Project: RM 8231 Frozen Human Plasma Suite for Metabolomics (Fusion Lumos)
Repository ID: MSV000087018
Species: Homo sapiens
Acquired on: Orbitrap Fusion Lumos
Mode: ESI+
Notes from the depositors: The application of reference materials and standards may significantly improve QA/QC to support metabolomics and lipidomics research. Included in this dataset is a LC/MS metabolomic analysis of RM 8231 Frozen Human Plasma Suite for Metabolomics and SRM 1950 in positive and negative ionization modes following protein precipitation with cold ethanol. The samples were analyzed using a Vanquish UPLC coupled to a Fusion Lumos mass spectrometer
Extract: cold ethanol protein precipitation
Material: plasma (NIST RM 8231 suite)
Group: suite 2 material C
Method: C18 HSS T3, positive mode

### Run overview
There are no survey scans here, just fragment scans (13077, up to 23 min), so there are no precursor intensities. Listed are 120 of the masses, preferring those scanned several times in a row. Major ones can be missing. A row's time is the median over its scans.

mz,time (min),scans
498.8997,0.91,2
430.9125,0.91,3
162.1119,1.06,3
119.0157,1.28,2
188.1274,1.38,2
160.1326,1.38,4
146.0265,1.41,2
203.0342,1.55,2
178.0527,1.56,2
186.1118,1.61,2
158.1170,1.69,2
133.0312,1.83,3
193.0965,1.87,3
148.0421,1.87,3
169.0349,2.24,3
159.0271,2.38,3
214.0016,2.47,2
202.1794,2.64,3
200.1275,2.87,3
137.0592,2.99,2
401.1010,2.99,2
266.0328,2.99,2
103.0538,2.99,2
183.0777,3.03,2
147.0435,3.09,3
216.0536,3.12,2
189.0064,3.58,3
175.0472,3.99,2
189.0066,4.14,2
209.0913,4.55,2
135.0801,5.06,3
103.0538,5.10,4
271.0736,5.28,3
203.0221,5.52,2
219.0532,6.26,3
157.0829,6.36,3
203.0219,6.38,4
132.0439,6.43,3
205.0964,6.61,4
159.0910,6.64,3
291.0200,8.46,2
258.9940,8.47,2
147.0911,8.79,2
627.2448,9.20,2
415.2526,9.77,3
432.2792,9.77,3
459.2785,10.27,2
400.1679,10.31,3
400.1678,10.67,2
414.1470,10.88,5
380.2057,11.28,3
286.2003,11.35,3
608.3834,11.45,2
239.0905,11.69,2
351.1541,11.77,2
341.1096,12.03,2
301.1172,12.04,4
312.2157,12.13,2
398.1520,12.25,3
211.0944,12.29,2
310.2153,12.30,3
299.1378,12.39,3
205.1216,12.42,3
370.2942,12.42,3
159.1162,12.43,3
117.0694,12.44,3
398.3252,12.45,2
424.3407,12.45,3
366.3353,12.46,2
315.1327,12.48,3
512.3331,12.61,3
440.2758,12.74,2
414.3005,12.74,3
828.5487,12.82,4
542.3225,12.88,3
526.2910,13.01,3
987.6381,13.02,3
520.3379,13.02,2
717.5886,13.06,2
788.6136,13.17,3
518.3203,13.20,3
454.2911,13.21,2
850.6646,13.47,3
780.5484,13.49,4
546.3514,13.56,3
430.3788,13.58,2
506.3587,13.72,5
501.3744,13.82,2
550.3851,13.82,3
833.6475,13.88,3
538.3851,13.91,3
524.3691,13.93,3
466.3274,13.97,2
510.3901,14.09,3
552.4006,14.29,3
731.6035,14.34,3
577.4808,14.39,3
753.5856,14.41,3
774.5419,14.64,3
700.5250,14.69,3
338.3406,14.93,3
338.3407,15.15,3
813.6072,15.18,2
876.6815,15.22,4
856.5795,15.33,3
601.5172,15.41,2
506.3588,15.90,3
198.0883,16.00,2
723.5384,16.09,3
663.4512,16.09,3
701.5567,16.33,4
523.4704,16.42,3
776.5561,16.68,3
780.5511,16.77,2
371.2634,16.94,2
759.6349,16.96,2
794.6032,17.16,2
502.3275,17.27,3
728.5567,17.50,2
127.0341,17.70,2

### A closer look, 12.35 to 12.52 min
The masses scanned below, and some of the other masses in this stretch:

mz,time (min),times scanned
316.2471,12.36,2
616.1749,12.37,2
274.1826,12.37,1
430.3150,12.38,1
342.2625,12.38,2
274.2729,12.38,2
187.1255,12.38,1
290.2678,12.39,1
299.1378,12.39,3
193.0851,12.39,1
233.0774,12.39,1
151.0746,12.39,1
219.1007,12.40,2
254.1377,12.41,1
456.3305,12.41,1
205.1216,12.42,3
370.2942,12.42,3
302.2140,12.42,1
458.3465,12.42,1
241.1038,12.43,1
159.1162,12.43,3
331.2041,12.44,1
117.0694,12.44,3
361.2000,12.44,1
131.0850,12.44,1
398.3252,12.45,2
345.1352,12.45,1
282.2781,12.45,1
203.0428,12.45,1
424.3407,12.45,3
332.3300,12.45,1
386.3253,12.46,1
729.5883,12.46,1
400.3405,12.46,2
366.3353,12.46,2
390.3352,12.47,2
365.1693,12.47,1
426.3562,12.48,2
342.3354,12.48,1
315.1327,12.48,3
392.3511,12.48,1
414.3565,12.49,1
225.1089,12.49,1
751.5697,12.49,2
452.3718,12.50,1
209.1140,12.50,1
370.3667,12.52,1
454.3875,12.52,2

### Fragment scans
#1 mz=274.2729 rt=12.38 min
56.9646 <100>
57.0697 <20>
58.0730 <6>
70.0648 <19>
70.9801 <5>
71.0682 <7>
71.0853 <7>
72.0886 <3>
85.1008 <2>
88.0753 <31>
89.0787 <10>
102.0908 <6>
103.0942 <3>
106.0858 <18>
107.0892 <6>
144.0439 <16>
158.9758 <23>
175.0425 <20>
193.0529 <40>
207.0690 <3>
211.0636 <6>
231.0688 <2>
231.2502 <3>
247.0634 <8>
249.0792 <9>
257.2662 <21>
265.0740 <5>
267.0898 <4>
Tentative composition C16H36NO2+. Much of the strong signal is not assigned to this ion.

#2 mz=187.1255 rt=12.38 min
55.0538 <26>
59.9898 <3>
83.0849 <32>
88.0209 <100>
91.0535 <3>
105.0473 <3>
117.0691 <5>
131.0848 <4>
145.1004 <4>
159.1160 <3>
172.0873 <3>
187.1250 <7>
Tentative composition C9H19N2S+. (p = 0.64).
Candidates for C9H18N2S [M+H]+, with the chance of each: 3-cyclohexyl-1,1-dimethylthiourea, CN(C)C(=S)NC1CCCCC1, p=35% | something else, p=65%
Annotated peaks: 55.0538: C4H7+ (C5H12N2S lost) | 83.0849: C6H11+ (C3H8N2S lost) | 88.0209: C3H6NS+ (C6H13N lost) | 187.1250: precursor

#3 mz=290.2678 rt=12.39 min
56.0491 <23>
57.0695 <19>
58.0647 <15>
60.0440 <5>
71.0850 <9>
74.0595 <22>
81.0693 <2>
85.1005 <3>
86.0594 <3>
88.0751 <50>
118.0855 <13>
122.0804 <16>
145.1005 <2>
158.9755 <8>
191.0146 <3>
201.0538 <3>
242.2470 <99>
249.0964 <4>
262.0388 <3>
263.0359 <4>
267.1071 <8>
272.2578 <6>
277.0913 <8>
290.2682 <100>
Likely formula C16H35NO3 ([M+H]+, ion C16H36NO3+). (p = 0.88). Class: Organonitrogen compounds.
Candidates for C16H35NO3 [M+H]+, with the chance of each: N,N-bis(2-hydroxyethyl)dodecan-1-amine oxide, CCCCCCCCCCCC[N+]([O-])(CCO)CCO, p=49% | something else, p=51%
Annotated peaks: 56.0491: C3H6N+ | 57.0695: C4H9+ | 58.0647: C3H8N+ | 60.0440: C2H6NO+ | 71.0850: C5H11+ | 74.0595: C3H8NO+ | 88.0751: C4H10NO+ | 118.0855: C5H12NO2+ (C11H24O lost) | 122.0804: C4H12NO3+ (C12H24 lost) | 242.2470: C15H32NO+ (CH4O2 lost) | 290.2682: precursor

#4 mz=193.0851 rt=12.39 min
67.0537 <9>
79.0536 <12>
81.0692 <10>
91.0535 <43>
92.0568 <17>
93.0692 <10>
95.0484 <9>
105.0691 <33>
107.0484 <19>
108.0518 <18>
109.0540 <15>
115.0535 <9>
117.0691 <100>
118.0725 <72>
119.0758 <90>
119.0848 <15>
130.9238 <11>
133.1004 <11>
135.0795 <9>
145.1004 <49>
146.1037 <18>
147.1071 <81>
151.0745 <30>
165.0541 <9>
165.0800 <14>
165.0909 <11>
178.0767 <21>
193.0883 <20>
Tentative composition C11H13O3+.

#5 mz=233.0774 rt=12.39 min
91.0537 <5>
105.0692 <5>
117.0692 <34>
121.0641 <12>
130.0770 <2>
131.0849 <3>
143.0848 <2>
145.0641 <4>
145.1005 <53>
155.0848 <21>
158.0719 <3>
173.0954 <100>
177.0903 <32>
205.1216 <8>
Ion formula C11H14NaO4+; adduct and structure open. This ion alone may not settle the call. (p = 0.90).
Annotated peaks: 91.0537: C7H7+ (C4H7NaO4 lost) | 105.0692: C8H9+ (C3H5NaO4 lost) | 117.0692: C9H9+ (C2H5NaO4 lost) | 121.0641: C8H9O+ (C3H5NaO3 lost)

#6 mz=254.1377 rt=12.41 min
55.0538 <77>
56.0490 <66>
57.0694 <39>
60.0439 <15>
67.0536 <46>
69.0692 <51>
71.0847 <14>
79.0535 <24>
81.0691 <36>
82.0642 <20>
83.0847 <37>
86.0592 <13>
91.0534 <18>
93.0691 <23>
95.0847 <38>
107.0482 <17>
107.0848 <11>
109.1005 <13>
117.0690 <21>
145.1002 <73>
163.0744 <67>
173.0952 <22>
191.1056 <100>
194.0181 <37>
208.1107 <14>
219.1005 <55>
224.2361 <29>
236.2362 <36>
Tentative composition C13H20NO4+. (p = 0.78).
Annotated peaks: 55.0538: C4H7+ (C9H13NO4 lost) | 56.0490: C3H6N+ (C10H14O4 lost) | 57.0694: C4H9+ (C9H11NO4 lost) | 60.0439: C2H6NO+ (C11H14O3 lost) | 67.0536: C5H7+ (C8H13NO4 lost) | 69.0692: C5H9+ (C8H11NO4 lost) | 71.0847: C5H11+ (C8H9NO4 lost) | 79.0535: C6H7+ (C7H13NO4 lost) | 81.0691: C6H9+ (C7H11NO4 lost) | 82.0642: C5H8N+ (C8H12O4 lost) | 83.0847: C6H11+ (C7H9NO4 lost) | 86.0592: C4H8NO+ (C9H12O3 lost) | 91.0534: C7H7+ (C6H13NO4 lost) | 93.0691: C7H9+ (C6H11NO4 lost) | 95.0847: C7H11+ (C6H9NO4 lost) | 107.0482: C7H7O+ (C6H13NO3 lost) | 107.0848: C8H11+ (C5H9NO4 lost) | 109.1005: C8H13+ (C5H7NO4 lost) | 117.0690: C9H9+ (C4H11NO4 lost) | 145.1002: C11H13+ (C2H7NO4 lost) | 163.0744: C10H11O2+ (C3H9NO2 lost) | 173.0952: C12H13O+ | 191.1056: C12H15O2+ (CH5NO2 lost) | 219.1005: C13H15O3+ (H2O + NH3 lost)

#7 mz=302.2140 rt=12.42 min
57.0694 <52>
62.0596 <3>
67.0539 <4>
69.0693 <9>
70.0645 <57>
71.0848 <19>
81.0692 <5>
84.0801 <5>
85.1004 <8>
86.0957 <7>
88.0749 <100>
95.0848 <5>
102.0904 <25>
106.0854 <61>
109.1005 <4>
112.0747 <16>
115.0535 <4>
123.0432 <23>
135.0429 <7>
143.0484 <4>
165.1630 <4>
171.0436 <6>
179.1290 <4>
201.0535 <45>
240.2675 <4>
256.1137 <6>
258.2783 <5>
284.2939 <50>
Small ions: 112.0747 C6H10NO+, 106.0854 C4H12NO2+, 102.0904 C5H12NO+, 88.0749 C4H10NO+, 86.0957 C5H12N+, 85.1004 C6H13+, 84.0801 C5H10N+, 71.0848 C5H11+, 70.0645 C4H8N+, 69.0693 C5H9+, 57.0694 C4H9+. Commonly read as 70.0645 (proline immonium), though other structures fit. Tentative formulas, best first: C16H32NO2S+ 0.38.

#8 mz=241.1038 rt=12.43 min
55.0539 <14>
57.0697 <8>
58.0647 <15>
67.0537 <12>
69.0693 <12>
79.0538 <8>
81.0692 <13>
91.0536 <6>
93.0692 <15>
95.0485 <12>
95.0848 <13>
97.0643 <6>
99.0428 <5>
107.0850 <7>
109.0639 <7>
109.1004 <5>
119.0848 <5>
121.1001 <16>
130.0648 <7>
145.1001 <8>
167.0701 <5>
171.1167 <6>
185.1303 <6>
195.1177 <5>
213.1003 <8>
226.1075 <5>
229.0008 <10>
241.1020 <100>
Small ions: 109.1004 C8H13+, 97.0643 C6H9O+, 95.0848 C7H11+, 91.0536 C7H7+, 81.0692 C6H9+, 79.0538 C6H7+, 69.0693 C5H9+, 67.0537 C5H7+, 58.0647 C3H8N+, 57.0697 C4H9+, 55.0539 C4H7+. Commonly read as 91.0536 (benzyl or tropylium), though other structures fit.

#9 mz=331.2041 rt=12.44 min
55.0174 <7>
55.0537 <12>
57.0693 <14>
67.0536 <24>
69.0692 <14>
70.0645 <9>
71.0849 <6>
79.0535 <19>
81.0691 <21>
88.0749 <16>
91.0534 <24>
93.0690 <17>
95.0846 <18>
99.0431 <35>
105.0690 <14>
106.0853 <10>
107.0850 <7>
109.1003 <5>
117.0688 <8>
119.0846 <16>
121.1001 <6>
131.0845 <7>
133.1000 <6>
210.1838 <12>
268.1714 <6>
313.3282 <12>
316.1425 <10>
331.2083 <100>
Tentative formulas, best first: C16H31N2O3S+ 0.79. If right, neutral C16H30N2O3S, [M+H]+. Under C16H31N2O3S+: assigned product ions: 268.1714 C15H26NOS+, 210.1838 C13H24NO+, 133.1000 C10H13+, 131.0845 C10H11+, 121.1001 C9H13+, 119.0846 C9H11+, 117.0688 C9H9+, 109.1003 C8H13+, 107.0850 C8H11+, 106.0853 C4H12NO2+, 105.0690 C8H9+, 99.0431 C5H7O2+, 95.0846 C7H11+, 93.0690 C7H9+, 91.0534 C7H7+, 88.0749 C4H10NO+, 81.0691 C6H9+, 79.0535 C6H7+, 71.0849 C5H11+, 70.0645 C4H8N+, 69.0692 C5H9+, 67.0536 C5H7+, 57.0693 C4H9+, 55.0537 C4H7+, 55.0174 C3H3O+.

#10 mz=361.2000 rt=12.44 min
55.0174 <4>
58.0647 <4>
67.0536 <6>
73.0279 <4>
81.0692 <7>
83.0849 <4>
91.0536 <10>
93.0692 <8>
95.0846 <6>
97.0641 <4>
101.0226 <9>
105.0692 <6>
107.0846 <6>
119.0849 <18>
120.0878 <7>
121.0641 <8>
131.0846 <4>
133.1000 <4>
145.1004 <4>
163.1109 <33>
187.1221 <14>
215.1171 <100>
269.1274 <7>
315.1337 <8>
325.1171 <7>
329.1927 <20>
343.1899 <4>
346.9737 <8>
Ion formula C21H29O5+; adduct and structure open. Much of the strong signal is not assigned to this ion.

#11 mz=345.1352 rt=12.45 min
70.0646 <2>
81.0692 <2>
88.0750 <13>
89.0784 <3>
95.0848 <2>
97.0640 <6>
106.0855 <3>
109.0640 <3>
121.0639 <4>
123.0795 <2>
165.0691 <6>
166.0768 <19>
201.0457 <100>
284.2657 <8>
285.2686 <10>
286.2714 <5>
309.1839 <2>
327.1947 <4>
Tentatively De(carboxymethoxy) cetirizine acetic acid, O=C(O)CN1CCN(C(c2ccccc2)c2ccc(Cl)cc2)CC1 (C19H21ClN2O2, [M+H]+). (p = 0.58).
Candidates for C19H21ClN2O2 [M+H]+, with the chance of each: De(carboxymethoxy) cetirizine acetic acid, O=C(O)CN1CCN(C(c2ccccc2)c2ccc(Cl)cc2)CC1, p=58% | something else, p=42%
Annotated peaks: 88.0750: C4H10NO+ | 97.0640: C6H9O+ | 121.0639: C8H9O+ | 165.0691: C13H9+ (C6H13ClN2O2 lost) | 166.0768: C13H10+• | 201.0457: C13H10Cl+ (C6H12N2O2 lost)

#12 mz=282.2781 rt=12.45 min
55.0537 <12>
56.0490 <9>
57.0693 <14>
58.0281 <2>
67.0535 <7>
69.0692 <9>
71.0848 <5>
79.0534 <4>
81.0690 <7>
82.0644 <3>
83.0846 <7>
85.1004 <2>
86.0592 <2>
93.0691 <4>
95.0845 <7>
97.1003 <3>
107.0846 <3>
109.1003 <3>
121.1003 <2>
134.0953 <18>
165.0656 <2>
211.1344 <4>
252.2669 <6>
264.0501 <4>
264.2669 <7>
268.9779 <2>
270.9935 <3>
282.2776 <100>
Ion formula C18H36NO+; adduct and structure open. (p = 1.00).
Annotated peaks: 55.0537: C4H7+ | 56.0490: C3H6N+ | 57.0693: C4H9+ | 58.0281: C2H4NO+ | 67.0535: C5H7+ | 69.0692: C5H9+ | 71.0848: C5H11+ | 79.0534: C6H7+ | 81.0690: C6H9+ | 82.0644: C5H8N+ | 83.0846: C6H11+ (C12H25NO lost) | 85.1004: C6H13+ (C12H23NO lost) | 86.0592: C4H8NO+ (C14H28 lost) | 93.0691: C7H9+ | 95.0845: C7H11+ (C11H25NO lost) | 97.1003: C7H13+ (C11H23NO lost) | 107.0846: C8H11+ | 109.1003: C8H13+ (C10H23NO lost) | 121.1003: C9H13+ | 252.2669: C17H34N+ (CH2O lost) | 264.2669: C18H34N+ (H2O lost) | 282.2776: precursor

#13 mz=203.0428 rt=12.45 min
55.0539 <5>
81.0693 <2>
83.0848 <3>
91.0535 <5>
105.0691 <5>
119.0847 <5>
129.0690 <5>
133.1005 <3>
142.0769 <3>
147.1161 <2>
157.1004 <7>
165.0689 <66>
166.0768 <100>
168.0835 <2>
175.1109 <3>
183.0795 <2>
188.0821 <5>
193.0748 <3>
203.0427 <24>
No annotation.

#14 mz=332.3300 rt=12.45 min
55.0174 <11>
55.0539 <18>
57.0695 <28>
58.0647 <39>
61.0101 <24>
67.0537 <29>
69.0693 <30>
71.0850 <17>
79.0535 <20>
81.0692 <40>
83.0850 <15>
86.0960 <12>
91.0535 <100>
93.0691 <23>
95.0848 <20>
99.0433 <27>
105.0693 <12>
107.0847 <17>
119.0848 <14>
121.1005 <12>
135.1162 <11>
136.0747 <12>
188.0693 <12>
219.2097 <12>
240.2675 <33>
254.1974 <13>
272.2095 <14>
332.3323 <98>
Tentative formulas, best first: C23H42N+ 0.68. Under C23H42N+: assigned ions: 240.2675 C16H34N+, 219.2097 C16H27+, 135.1162 C10H15+, 121.1005 C9H13+, 119.0848 C9H11+, 107.0847 C8H11+, 105.0693 C8H9+, 95.0848 C7H11+, 93.0691 C7H9+, 91.0535 C7H7+, 86.0960 C5H12N+, 83.0850 C6H11+, 81.0692 C6H9+, 79.0535 C6H7+, 71.0850 C5H11+, 69.0693 C5H9+, 67.0537 C5H7+, 58.0647 C3H8N+, 57.0695 C4H9+, 55.0539 C4H7+.

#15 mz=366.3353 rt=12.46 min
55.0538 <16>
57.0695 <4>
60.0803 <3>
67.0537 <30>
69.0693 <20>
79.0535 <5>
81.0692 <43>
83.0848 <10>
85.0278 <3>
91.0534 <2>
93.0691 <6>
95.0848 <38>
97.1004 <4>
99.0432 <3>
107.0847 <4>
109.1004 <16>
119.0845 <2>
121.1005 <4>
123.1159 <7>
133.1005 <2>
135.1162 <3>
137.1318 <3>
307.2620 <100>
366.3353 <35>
Tentatively the lipid FA 18:2 ester of choline (C23H44NO2, [M]+). (p = 0.65).
Annotated peaks: 55.0538: C4H7+ | 67.0537: C5H7+ | 69.0693: C5H9+ | 79.0535: C6H7+ | 81.0692: C6H9+ | 83.0848: C6H11+ | 93.0691: C7H9+ | 95.0848: C7H11+ | 107.0847: C8H11+ | 109.1004: C8H13+ | 121.1005: C9H13+ | 123.1159: C9H15+ | 307.2620: C20H35O2+ (C3H9N lost) | 366.3353: precursor

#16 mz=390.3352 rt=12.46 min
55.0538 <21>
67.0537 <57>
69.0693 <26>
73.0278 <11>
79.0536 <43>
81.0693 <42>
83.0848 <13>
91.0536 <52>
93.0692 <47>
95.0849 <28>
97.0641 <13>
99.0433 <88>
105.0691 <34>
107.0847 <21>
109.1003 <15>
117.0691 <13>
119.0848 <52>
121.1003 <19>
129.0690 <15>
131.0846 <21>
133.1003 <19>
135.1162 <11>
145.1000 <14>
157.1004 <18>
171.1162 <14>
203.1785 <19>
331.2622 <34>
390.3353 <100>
Probably FA 20:4 ester of choline, C25H44NO2, as [M]+. (p = 0.72).
Annotated peaks: 55.0538: C4H7+ | 67.0537: C5H7+ | 69.0693: C5H9+ | 73.0278: C3H5O2+ | 79.0536: C6H7+ | 81.0693: C6H9+ | 83.0848: C6H11+ | 91.0536: C7H7+ | 93.0692: C7H9+ | 95.0849: C7H11+ | 97.0641: C6H9O+ | 99.0433: C5H7O2+ | 105.0691: C8H9+ | 107.0847: C8H11+ | 109.1003: C8H13+ | 117.0691: C9H9+ | 119.0848: C9H11+ | 121.1003: C9H13+ | 129.0690: C10H9+ | 131.0846: C10H11+ | 133.1003: C10H13+ | 135.1162: C10H15+ | 145.1000: C11H13+ | 157.1004: C12H13+ | 171.1162: C13H15+ | 203.1785: C15H23+ (C10H21NO2 lost) | 390.3353: precursor

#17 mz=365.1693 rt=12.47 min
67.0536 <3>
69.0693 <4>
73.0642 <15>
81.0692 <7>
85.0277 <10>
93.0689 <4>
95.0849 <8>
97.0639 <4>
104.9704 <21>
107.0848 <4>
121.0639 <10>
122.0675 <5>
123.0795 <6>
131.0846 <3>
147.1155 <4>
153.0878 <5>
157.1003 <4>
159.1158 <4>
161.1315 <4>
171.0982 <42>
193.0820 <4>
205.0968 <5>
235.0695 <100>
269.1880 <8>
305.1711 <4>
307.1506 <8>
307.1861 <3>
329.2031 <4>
Small ions: 123.0795 C8H11O+, 121.0639 C8H9O+, 95.0849 C7H11+, 85.0277 C4H5O2+, 81.0692 C6H9+, 73.0642 C4H9O+.

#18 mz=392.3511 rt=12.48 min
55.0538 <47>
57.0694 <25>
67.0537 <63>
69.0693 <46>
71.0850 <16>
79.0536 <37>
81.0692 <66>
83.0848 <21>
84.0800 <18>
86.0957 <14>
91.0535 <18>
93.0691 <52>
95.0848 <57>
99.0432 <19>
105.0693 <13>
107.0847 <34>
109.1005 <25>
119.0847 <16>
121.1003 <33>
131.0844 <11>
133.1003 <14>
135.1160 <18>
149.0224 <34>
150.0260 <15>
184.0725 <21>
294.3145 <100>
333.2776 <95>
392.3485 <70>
Ion formula C25H46NO2+; adduct and structure open. (p = 0.97).
Annotated peaks: 55.0538: C4H7+ | 57.0694: C4H9+ | 67.0537: C5H7+ | 69.0693: C5H9+ | 71.0850: C5H11+ | 79.0536: C6H7+ | 81.0692: C6H9+ | 83.0848: C6H11+ | 84.0800: C5H10N+ | 86.0957: C5H12N+ | 91.0535: C7H7+ | 93.0691: C7H9+ | 95.0848: C7H11+ | 99.0432: C5H7O2+ | 105.0693: C8H9+ | 107.0847: C8H11+ | 109.1005: C8H13+ | 119.0847: C9H11+ | 121.1003: C9H13+ | 131.0844: C10H11+ | 133.1003: C10H13+ | 135.1160: C10H15+ | 392.3485: precursor

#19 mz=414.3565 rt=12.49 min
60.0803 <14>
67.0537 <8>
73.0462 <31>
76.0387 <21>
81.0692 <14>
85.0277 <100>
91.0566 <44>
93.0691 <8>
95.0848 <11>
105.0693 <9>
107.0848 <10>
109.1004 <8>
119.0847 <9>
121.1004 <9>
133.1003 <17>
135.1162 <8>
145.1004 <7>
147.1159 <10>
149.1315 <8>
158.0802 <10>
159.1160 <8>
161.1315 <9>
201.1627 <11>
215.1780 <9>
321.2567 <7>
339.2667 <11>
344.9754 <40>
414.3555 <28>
Tentative composition C24H48NO4+. This spectrum alone may not be enough to confirm it. (p = 0.60).
Annotated peaks: 60.0803: C3H10N+ | 67.0537: C5H7+ | 76.0387: C2H6NO2+ | 81.0692: C6H9+ | 85.0277: C4H5O2+ | 93.0691: C7H9+ | 95.0848: C7H11+ | 105.0693: C8H9+ | 107.0848: C8H11+ | 109.1004: C8H13+ | 119.0847: C9H11+ | 121.1004: C9H13+ | 133.1003: C10H13+ | 135.1162: C10H15+ | 145.1004: C11H13+ | 147.1159: C11H15+ | 149.1315: C11H17+ | 158.0802: C7H12NO3+ | 159.1160: C12H15+ | 161.1315: C12H17+ | 201.1627: C15H21+ | 215.1780: C16H23+ | 414.3555: precursor

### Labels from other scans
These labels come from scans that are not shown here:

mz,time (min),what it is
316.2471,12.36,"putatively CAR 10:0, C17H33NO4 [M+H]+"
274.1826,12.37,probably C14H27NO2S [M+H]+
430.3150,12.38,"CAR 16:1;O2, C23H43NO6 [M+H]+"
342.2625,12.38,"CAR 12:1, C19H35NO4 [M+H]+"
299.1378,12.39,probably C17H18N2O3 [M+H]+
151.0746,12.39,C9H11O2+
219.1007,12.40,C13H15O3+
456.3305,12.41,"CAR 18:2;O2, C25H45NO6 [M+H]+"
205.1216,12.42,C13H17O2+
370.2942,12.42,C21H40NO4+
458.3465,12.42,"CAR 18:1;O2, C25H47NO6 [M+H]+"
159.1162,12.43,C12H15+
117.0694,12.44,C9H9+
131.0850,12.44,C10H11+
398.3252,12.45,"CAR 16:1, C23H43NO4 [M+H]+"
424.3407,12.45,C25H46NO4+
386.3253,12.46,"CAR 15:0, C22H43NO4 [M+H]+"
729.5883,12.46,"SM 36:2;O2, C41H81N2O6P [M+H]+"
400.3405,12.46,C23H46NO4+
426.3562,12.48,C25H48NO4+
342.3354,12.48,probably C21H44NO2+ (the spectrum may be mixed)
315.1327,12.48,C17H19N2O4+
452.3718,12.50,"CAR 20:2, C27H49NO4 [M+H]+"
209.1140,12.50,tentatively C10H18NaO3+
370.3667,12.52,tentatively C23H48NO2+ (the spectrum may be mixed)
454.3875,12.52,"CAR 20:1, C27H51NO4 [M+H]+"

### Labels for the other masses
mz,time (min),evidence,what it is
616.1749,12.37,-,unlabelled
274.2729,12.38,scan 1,tentatively C16H36NO2+ (the spectrum may be mixed)
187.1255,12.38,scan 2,tentatively C9H19N2S+
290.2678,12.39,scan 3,probably C16H35NO3 [M+H]+
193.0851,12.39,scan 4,tentatively C11H13O3+
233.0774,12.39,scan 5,probably C11H14NaO4+
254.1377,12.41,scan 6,tentatively C13H20NO4+
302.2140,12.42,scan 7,unlabelled
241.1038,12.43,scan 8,unlabelled
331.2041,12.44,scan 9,unlabelled
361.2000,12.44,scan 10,probably C21H29O5+ (the spectrum may be mixed)
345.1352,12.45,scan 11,"tentatively De(carboxymethoxy) cetirizine acetic acid, C19H21ClN2O2 [M+H]+"
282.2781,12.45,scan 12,C18H36NO+
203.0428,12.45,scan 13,unlabelled
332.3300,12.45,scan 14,unlabelled
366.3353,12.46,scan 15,"tentatively FA 18:2 ester of choline, C23H44NO2 [M]+"
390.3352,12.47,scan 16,"likely FA 20:4 ester of choline, C25H44NO2 [M]+"
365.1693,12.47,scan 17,unlabelled
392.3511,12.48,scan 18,C25H46NO2+
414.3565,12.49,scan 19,tentatively C24H48NO4+
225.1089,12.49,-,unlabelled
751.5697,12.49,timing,probably [M+Na]+ of the molecule that gives 729.5883 (SM 36:2;O2)

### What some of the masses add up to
- At 12.46 min, 2 masses probably come from one molecule, SM 36:2;O2 (C41H81N2O6P): 729.5883 [M+H]+ and 751.5697 [M+Na]+.